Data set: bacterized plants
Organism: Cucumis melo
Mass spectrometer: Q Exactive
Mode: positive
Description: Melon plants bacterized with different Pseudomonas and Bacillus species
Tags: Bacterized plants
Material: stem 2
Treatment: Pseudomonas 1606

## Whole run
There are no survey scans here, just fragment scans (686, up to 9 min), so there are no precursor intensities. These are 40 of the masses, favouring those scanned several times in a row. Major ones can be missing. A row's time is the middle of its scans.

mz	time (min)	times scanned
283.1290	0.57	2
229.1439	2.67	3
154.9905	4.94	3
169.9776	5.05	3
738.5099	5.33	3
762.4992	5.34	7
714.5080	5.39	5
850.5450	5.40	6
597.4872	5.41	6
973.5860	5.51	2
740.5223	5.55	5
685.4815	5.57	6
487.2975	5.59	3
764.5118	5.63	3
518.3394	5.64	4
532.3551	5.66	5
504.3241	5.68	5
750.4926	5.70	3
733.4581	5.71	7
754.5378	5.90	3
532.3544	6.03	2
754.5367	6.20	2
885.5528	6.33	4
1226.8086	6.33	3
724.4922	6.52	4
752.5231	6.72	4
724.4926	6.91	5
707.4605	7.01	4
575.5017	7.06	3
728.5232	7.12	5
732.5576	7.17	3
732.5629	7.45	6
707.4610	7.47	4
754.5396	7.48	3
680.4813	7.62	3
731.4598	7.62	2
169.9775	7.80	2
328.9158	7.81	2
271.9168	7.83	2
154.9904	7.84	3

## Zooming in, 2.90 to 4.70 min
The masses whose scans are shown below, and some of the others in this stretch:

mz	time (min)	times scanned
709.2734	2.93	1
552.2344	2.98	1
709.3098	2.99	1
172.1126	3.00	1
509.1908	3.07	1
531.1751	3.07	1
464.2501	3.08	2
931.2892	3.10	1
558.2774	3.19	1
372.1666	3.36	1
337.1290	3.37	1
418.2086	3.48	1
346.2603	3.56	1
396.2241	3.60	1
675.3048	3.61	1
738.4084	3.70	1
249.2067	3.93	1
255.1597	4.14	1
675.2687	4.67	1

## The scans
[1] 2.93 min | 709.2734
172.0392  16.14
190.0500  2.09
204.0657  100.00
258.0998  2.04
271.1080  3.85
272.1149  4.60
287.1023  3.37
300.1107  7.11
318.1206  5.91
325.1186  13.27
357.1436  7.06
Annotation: Ion formula probably C35H41N4O12+.
Peak formulas, by exact mass:
  m/z 357.1436 C19H21N2O5+
  m/z 325.1186 C18H17N2O4+
  m/z 204.0657 C11H10NO3+
  m/z 172.0392 C10H6NO2+
Possible structures for C35H40N4O12 [M+H]+ (probability):
  COC(=O)C1C(=O)c2c([nH]c(Cc3[nH]c(C=O)c(C)c3CCO)c2C)C1c1[nH]c(CC2NC(=O)C(C(O)CO)=C2C(=O)O)c(C)c1CCC(=O)O (in silico): 0.12
  not listed: 0.88

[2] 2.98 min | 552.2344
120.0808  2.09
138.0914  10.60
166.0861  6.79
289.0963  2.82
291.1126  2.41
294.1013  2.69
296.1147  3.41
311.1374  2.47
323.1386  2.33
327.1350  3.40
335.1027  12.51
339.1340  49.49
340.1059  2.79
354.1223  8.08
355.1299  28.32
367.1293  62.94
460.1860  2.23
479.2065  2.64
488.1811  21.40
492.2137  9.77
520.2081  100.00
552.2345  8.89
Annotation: C29H34N3O8+; most likely C29H33N3O8 as [M+H]+. No structure assigned. Likely class: Tetrapyrroles and derivatives.
Peak formulas, by exact mass:
  m/z 552.2345 precursor
  m/z 520.2081 C28H30N3O7+
  m/z 492.2137 C27H30N3O6+
  m/z 488.1811 C27H26N3O6+
  m/z 367.1293 C20H19N2O5+
  m/z 355.1299 C19H19N2O5+
  m/z 339.1340 C19H19N2O4+
  m/z 335.1027 C19H15N2O4+
  m/z 166.0861 C9H12NO2+
  m/z 138.0914 C8H12NO+

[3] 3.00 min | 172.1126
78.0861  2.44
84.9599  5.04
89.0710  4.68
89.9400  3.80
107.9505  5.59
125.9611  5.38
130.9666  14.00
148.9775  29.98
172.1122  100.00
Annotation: Likely inorganic or metal-containing ion.

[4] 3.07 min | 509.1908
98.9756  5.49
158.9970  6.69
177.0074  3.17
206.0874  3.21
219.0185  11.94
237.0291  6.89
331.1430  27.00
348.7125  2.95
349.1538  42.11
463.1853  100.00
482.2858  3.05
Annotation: Mass differences fit CH2O2 to 463.1853. Ranked ion formulas (unconfirmed): C18H39O12P2+, score 0.10. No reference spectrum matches.

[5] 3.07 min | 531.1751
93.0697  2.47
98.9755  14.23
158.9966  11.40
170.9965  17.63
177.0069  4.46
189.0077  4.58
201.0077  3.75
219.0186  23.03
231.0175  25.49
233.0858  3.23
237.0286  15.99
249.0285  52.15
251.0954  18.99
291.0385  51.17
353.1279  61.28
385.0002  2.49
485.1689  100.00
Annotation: Mass differences fit CH2O2 to 485.1689. Ranked ion formulas (unconfirmed): C20H37O12P2+, score 0.15. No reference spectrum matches.

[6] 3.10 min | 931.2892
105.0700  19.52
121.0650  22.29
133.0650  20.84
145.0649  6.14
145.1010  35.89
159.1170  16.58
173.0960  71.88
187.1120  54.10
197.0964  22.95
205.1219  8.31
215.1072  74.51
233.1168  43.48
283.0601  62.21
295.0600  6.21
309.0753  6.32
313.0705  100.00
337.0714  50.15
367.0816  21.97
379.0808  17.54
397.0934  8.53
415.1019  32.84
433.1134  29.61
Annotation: Fragments with one fitting formula: 159.1170 C12H15+, 145.1010 C11H13+, 121.0650 C8H9O+, 105.0700 C8H9+. No confident formula. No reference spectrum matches.

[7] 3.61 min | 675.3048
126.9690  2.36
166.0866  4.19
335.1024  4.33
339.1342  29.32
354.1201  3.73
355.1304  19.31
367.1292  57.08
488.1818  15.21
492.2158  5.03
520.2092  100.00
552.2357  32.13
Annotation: C36H43N4O9+; most likely C36H42N4O9 as [M+H]+. No structure assigned. Likely class: Tetrapyrroles and derivatives.
Peak formulas, by exact mass:
  m/z 520.2092 C28H30N3O7+
  m/z 488.1818 C27H26N3O6+
  m/z 367.1292 C20H19N2O5+
  m/z 355.1304 C19H19N2O5+
  m/z 339.1342 C19H19N2O4+
  m/z 335.1024 C19H15N2O4+
  m/z 166.0866 C9H12NO2+

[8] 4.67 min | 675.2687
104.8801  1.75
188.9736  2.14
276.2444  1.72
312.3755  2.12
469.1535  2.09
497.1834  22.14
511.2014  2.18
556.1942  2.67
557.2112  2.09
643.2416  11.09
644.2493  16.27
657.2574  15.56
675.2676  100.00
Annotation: Mass differences fit H2O to 657.2574, CH4O to 643.2416. No confident formula. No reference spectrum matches.

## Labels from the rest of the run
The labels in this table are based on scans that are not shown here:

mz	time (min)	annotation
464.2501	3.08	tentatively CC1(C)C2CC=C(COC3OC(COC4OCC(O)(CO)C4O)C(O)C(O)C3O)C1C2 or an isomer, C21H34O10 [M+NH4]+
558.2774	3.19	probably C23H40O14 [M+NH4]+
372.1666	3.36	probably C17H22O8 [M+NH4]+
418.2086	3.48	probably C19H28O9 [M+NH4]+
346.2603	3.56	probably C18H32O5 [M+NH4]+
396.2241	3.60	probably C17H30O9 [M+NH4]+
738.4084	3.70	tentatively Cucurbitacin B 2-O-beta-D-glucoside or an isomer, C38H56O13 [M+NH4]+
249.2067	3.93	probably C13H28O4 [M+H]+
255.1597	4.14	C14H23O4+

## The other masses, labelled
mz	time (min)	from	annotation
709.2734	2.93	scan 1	tentatively C35H41N4O12+
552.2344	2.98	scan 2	probably C29H33N3O8 [M+H]+
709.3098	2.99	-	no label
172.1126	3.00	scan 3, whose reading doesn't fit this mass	no label
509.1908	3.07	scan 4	no label
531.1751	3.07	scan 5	no label
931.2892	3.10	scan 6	no label
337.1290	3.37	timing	probably [M+H-H2O]+ of the molecule that gives 372.1666 (C17H22O8)
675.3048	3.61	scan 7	probably C36H42N4O9 [M+H]+
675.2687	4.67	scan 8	no label

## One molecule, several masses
- At 3.36 min, 2 masses probably come from one molecule, C17H22O8: 372.1666 [M+NH4]+ and 337.1290 [M+H-H2O]+.